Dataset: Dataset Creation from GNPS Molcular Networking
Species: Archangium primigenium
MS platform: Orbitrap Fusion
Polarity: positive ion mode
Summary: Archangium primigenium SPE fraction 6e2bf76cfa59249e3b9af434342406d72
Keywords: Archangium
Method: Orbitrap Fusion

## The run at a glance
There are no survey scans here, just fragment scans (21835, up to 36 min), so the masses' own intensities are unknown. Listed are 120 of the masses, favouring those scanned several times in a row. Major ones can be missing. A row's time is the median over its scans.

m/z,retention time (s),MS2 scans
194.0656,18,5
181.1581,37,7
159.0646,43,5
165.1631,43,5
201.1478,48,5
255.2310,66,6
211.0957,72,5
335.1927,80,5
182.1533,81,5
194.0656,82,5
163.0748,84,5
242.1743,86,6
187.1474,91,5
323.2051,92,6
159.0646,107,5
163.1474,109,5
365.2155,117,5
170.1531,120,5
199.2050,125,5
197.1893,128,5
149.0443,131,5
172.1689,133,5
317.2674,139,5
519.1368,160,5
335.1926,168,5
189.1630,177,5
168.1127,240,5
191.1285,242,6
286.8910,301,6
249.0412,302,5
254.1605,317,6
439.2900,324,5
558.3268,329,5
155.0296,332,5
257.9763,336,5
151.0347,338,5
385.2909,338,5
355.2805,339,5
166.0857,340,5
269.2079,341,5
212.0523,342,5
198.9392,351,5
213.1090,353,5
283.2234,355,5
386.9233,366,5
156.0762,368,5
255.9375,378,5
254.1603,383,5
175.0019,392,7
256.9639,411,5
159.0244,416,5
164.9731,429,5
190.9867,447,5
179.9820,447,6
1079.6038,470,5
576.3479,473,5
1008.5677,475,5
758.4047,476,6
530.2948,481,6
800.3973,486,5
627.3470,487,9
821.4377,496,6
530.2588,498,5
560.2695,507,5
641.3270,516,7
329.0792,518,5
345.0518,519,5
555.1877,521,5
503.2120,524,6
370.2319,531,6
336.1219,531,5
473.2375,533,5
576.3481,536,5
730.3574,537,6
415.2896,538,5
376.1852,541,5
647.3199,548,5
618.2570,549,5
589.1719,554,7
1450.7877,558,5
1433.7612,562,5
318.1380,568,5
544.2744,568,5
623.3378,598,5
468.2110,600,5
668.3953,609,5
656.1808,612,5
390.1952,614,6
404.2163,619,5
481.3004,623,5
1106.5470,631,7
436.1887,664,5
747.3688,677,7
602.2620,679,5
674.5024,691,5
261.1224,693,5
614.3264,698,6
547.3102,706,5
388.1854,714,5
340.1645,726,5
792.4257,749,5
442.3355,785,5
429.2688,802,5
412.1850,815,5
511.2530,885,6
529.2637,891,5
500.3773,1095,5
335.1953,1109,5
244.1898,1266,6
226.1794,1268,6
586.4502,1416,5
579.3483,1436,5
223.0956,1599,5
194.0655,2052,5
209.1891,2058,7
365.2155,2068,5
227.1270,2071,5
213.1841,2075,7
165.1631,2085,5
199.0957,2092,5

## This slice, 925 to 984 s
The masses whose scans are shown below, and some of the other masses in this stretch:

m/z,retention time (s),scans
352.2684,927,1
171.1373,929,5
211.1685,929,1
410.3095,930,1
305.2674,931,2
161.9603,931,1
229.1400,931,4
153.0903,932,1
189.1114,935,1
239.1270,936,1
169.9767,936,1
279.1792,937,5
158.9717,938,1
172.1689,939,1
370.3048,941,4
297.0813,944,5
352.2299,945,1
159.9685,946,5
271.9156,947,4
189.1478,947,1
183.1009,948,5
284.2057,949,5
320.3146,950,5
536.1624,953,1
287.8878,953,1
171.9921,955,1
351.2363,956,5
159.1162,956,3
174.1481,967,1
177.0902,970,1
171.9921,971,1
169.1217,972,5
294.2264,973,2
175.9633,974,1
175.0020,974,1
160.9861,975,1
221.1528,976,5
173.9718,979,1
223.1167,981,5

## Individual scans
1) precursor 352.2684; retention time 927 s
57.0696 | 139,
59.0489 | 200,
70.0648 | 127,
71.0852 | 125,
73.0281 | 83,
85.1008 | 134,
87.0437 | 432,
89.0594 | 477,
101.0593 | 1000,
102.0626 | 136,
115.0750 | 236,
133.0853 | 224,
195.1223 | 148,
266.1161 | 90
Fragments: 101.0593 C5H9O2+, 89.0594 C4H9O2+. C17H38NO6+; most likely C17H34O6 as [M+NH4]+. No structure assigned.

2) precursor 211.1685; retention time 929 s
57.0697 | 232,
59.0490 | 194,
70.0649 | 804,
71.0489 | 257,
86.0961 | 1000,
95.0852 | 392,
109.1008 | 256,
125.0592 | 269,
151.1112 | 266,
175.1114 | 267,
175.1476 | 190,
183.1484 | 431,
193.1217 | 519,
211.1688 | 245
Precursor loses 2 H2O to 175.1476. Small ions: 151.1112 C10H15O+, 125.0592 C7H9O2+, 109.1008 C8H13+, 95.0852 C7H11+, 71.0489 C4H7O+.

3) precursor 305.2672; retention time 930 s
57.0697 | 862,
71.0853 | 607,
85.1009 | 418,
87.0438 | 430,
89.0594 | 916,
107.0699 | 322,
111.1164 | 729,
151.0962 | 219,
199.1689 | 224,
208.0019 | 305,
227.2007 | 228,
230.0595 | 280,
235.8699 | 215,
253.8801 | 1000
Small ions: 89.0594 C4H9O2+, 87.0438 C4H7O2+, 85.1009 C6H13+, 71.0853 C5H11+, 57.0697 C4H9+.

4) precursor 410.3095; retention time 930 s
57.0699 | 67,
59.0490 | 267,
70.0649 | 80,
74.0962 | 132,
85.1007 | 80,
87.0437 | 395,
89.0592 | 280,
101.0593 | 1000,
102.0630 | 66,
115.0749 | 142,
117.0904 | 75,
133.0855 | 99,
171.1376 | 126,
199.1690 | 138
Assigned product ions: 101.0593 C5H9O2+, 89.0592 C4H9O2+, 87.0437 C4H7O2+. Ion formula probably C20H44NO7+.

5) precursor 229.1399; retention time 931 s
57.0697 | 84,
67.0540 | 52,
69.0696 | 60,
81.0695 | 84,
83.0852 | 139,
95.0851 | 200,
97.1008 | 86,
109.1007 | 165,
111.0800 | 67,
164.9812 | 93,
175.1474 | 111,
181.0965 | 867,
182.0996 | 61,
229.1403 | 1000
Ion formula probably C10H22NaO4+. The call may need more than this one scan.

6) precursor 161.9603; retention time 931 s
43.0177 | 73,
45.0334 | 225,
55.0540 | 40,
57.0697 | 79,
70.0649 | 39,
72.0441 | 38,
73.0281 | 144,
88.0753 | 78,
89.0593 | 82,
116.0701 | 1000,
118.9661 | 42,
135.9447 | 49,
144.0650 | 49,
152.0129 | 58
No annotation.

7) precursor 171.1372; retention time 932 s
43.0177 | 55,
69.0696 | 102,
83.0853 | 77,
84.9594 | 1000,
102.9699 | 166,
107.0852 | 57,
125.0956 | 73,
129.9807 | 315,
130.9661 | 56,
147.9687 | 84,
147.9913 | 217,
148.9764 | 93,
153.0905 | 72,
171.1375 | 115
Peaks explained: 125.0956 C8H13O+, 107.0852 C8H11+, 83.0853 C6H11+, 69.0696 C5H9+. C10H19O2+; most likely C10H18O2 as [M+H]+. No structure assigned. Much of the strong signal is not assigned to this ion.

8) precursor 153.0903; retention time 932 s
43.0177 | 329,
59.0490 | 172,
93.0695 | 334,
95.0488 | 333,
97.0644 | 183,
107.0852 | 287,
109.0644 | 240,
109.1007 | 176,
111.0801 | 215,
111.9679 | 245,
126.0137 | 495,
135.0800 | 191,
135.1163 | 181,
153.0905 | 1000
Assigned product ions: 107.0852 C8H11+, 95.0488 C6H7O+, 93.0695 C7H9+, 43.0177 C2H3O+. C9H13O2+; most likely C9H12O2 as [M+H]+. No structure assigned.

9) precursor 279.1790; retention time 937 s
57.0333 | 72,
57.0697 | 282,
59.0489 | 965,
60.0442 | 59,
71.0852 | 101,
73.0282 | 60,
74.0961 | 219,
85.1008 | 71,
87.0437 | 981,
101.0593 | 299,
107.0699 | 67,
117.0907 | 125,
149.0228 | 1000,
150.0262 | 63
Assigned product ions: 101.0593 C5H9O2+, 87.0437 C4H7O2+, 59.0489 C3H7O+, 57.0697 C4H9+. Ion formula C13H27O6+; adduct and structure open.

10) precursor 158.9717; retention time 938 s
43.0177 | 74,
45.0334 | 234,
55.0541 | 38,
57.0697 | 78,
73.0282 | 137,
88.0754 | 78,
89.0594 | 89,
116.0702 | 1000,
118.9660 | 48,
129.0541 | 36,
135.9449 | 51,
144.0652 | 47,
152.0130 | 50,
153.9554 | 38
No annotation.

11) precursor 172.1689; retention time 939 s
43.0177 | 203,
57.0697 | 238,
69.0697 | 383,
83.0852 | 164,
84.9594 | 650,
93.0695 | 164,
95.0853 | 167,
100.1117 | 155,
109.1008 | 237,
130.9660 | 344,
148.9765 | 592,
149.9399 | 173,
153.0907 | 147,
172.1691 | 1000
Fragment formulas: 109.1008 C8H13+, 69.0697 C5H9+, 57.0697 C4H9+. Ion formula C10H22NO+; adduct and structure open.

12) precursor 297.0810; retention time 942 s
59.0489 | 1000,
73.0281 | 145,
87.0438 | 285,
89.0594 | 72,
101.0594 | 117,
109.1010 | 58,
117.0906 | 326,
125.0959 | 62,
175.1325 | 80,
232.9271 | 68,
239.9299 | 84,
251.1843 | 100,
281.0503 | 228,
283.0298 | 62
Small ions: 101.0594 C5H9O2+, 89.0594 C4H9O2+, 87.0438 C4H7O2+, 73.0281 C3H5O2+, 59.0489 C3H7O+.

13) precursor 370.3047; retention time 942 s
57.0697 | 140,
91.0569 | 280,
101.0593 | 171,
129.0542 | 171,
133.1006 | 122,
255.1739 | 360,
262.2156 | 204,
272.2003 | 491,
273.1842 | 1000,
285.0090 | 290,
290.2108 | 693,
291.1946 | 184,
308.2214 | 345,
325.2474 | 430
Precursor loses C2H7N to 325.2474. Small ions: 133.1006 C10H13+, 129.0542 C6H9O3+, 101.0593 C5H9O2+, 57.0697 C4H9+.

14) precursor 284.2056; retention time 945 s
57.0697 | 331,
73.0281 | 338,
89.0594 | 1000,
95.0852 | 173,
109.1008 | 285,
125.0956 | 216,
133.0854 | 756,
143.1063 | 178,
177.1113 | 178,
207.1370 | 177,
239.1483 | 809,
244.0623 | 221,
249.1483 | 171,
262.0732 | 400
C12H30NO6+; most likely C12H26O6 as [M+NH4]+. No structure assigned. A better scan would help confirm this.

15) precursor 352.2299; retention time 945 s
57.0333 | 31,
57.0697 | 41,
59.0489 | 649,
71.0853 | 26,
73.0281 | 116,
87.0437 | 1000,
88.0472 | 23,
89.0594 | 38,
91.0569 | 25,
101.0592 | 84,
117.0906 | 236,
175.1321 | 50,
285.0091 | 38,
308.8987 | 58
Fragment formulas: 117.0906 C6H13O2+, 87.0437 C4H7O2+, 73.0281 C3H5O2+, 59.0489 C3H7O+. C16H34NO7+; most likely C16H30O7 as [M+NH4]+. No structure assigned.

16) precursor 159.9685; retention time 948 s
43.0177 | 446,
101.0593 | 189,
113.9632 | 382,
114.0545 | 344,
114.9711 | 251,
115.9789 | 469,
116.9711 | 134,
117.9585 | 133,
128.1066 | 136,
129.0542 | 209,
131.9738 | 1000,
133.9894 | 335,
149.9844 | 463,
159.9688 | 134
Reads as iron adduct ion (FeC3H6NO3+).

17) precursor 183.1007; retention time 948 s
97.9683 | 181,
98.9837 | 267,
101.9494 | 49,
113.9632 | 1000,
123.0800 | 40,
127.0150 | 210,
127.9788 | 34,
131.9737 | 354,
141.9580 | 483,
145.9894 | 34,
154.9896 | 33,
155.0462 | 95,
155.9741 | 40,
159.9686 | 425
Ion formula probably C10H15O3+. The call may need more than this one scan. Much of the strong signal is not assigned to this ion.

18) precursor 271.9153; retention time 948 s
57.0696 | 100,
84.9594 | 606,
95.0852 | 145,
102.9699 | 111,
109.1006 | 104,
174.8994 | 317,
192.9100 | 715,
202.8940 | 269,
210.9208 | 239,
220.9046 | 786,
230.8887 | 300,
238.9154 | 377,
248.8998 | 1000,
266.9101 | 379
Small ions: 57.0696 C4H9+.

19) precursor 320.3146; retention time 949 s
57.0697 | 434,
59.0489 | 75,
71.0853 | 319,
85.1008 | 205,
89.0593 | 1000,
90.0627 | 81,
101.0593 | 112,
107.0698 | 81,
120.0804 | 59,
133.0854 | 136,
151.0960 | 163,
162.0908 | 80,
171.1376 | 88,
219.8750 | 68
Fragment formulas: 71.0853 C5H11+, 57.0697 C4H9+. Ion formula probably C18H42NO3+.
Structure candidates for C18H38O3 [M+NH4]+, most likely first:
2-(2-tetradecoxyethoxy)ethanol, CCCCCCCCCCCCCCOCCOCCO (23%)
none of these (77%)

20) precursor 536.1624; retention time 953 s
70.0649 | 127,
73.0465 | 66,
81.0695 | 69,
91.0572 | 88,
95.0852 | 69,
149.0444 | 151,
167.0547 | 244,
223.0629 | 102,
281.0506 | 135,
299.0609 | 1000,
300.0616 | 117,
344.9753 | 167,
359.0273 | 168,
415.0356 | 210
Small ions: 149.0444 C5H9O5+, 95.0852 C7H11+, 81.0695 C6H9+, 70.0649 C4H8N+.

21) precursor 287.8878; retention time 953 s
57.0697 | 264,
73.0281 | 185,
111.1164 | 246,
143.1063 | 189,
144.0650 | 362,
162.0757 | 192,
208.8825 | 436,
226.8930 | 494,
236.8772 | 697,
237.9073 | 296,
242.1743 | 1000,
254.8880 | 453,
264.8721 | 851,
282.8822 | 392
Small ions: 73.0281 C3H5O2+, 57.0697 C4H9+.

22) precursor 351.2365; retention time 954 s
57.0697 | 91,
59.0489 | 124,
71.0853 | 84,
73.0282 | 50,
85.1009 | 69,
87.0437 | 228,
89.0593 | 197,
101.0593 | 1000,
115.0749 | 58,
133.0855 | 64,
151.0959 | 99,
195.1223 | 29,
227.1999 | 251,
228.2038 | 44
Assigned product ions: 227.1999 C14H27O2+, 101.0593 C5H9O2+, 87.0437 C4H7O2+. C17H35O7+; most likely C17H34O7 as [M+H]+. No structure assigned.

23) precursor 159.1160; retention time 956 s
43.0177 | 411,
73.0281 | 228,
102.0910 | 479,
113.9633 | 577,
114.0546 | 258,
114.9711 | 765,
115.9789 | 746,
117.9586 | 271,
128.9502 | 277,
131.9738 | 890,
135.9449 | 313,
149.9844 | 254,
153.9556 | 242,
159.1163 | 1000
Ion formula probably C12H15+. Another ion of the same compound would help confirm this. Much of the strong signal is not assigned to this ion.

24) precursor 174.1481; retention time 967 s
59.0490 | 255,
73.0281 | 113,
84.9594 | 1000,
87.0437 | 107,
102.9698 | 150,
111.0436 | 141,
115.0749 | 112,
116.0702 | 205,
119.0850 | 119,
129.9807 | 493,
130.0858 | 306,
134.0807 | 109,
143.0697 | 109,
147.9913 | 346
Fragment formulas: 115.0749 C6H11O2+, 87.0437 C4H7O2+, 73.0281 C3H5O2+, 59.0490 C3H7O+. Ion formula probably C9H20NO2+. Much of the strong signal is not assigned to this ion.

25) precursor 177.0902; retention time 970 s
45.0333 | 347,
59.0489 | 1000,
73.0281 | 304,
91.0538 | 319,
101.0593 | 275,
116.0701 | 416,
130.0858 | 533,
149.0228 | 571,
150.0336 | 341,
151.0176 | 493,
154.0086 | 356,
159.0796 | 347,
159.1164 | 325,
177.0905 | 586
C11H13O2+; most likely C11H12O2 as [M+H]+. No structure assigned.

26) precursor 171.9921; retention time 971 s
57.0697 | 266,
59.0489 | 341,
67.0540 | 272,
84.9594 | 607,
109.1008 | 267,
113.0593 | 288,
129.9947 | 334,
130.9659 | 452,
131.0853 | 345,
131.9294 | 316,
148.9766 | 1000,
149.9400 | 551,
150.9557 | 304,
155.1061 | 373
Unknown.

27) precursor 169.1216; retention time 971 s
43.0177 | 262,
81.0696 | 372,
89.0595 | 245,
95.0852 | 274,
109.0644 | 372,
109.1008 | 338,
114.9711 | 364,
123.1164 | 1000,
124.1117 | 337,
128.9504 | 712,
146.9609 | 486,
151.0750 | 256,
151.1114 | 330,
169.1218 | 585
Assigned product ions: 123.1164 C9H15+, 109.0644 C7H9O+, 81.0696 C6H9+. C10H17O2+; most likely C10H16O2 as [M+H]+. No structure assigned.
Structure candidates for C10H16O2 [M+H]+, most likely first:
jasmolactone, CC=CCCC1CCCC(=O)O1 (20%)
UNII-X12NB2ST6R, CCC=CCCC1CCC(=O)O1 (8%)
1,2-campholide, CC12CCC(CC(=O)O1)C2(C)C (5%)
none of these (67%)

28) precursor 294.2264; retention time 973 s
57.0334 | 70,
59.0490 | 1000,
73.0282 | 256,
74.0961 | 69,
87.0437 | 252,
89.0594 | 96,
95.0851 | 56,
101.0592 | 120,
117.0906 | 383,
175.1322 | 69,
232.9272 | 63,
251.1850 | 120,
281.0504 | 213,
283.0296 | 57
C14H32NO5+; most likely C14H28O5 as [M+NH4]+. No structure assigned.

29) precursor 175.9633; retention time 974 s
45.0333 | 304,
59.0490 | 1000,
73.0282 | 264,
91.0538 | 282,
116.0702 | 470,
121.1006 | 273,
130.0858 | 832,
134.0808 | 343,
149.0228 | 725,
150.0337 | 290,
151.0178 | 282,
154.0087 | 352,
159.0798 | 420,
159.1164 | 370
Not annotated.

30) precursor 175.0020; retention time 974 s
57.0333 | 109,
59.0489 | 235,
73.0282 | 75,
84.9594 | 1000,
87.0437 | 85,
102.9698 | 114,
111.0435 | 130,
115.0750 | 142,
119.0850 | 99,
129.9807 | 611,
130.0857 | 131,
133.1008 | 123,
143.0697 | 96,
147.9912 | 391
Reads as calcium adduct ion (CaC3H7N2O4+).

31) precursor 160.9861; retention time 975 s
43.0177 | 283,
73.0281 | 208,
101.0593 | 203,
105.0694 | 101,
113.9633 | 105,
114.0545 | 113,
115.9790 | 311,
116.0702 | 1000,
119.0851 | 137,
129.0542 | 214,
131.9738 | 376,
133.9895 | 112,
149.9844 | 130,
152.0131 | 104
Unknown.

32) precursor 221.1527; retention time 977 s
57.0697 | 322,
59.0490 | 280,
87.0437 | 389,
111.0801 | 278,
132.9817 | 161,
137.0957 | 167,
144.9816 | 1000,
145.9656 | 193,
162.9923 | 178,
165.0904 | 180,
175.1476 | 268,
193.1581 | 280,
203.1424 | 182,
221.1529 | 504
Peaks explained: 193.1581 C13H21O+, 87.0437 C4H7O2+, 59.0490 C3H7O+, 57.0697 C4H9+. C14H21O2+; most likely C14H20O2 as [M+H]+. No structure assigned.

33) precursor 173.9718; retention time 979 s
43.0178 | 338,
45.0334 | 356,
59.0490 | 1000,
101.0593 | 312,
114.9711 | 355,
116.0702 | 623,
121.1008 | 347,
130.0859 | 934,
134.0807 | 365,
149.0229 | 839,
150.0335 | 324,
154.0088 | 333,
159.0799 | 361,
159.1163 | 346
Unknown.

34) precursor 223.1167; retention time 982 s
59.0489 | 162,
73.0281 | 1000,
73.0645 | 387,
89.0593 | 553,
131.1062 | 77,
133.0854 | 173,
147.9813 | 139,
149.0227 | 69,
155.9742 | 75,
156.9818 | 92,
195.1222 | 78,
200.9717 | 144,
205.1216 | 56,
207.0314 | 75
[M+H]+ of C9H18O6; best candidate, uncertain: 2-[2-[2-(2-hydroxyethoxy)ethoxy]ethoxy]ethyl formate, O=COCCOCCOCCOCCO.
Structure candidates for C9H18O6 [M+H]+, most likely first:
2-[2-[2-(2-hydroxyethoxy)ethoxy]ethoxy]ethyl formate, O=COCCOCCOCCOCCO (50%)
none of these (50%)

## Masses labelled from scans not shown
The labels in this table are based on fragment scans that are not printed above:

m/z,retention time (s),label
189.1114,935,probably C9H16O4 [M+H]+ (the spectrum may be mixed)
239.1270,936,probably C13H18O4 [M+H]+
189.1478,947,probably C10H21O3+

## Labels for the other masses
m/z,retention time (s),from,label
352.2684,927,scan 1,probably C17H34O6 [M+NH4]+
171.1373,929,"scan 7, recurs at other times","probably C10H18O2 [M+H]+ (the spectrum may be mixed) (perhaps background, or a peak's tail)"
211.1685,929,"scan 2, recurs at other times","no label (perhaps background, or a peak's tail)"
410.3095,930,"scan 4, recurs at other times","tentatively C20H44NO7+ (perhaps background, or a peak's tail)"
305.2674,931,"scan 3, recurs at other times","no label (perhaps background, or a peak's tail)"
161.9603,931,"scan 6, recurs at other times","no label (perhaps background, or a peak's tail)"
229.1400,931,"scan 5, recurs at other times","tentatively C10H22NaO4+ (perhaps background, or a peak's tail)"
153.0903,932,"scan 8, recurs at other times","probably C9H12O2 [M+H]+ (perhaps background, or a peak's tail)"
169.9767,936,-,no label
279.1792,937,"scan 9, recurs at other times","C13H27O6+ (perhaps background, or a peak's tail)"
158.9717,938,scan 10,no label
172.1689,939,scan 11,probably C10H22NO+
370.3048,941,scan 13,no label
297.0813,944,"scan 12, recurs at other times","no label (perhaps background, or a peak's tail)"
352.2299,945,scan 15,probably C16H30O7 [M+NH4]+
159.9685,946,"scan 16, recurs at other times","probably an iron adduct ion (perhaps background, or a peak's tail)"
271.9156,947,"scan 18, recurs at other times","no label (perhaps background, or a peak's tail)"
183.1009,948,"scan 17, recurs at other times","tentatively C10H15O3+ (the spectrum may be mixed) (perhaps background, or a peak's tail)"
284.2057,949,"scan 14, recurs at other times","probably C12H26O6 [M+NH4]+ (perhaps background, or a peak's tail)"
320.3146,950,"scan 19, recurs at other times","tentatively C18H42NO3+ (perhaps background, or a peak's tail)"
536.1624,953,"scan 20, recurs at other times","no label (perhaps background, or a peak's tail)"
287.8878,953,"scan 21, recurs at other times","no label (perhaps background, or a peak's tail)"
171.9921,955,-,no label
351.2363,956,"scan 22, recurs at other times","probably C17H34O7 [M+H]+ (perhaps background, or a peak's tail)"
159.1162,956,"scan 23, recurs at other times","tentatively C12H15+ (the spectrum may be mixed) (perhaps background, or a peak's tail)"
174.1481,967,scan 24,tentatively C9H20NO2+ (the spectrum may be mixed)
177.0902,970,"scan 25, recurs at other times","probably C11H12O2 [M+H]+ (perhaps background, or a peak's tail)"
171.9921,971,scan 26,no label
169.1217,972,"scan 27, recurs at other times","probably C10H16O2 [M+H]+ (perhaps background, or a peak's tail)"
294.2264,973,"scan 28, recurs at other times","probably C14H28O5 [M+NH4]+ (perhaps background, or a peak's tail)"
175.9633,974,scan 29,no label
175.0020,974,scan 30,probably a calcium adduct ion
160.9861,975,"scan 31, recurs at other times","no label (perhaps background, or a peak's tail)"
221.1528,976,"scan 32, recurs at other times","probably C14H20O2 [M+H]+ (perhaps background, or a peak's tail)"
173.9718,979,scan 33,no label
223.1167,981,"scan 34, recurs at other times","tentatively 2-[2-[2-(2-hydroxyethoxy)ethoxy]ethoxy]ethyl formate, C9H18O6 [M+H]+, usually a lab contaminant (perhaps background, or a peak's tail)"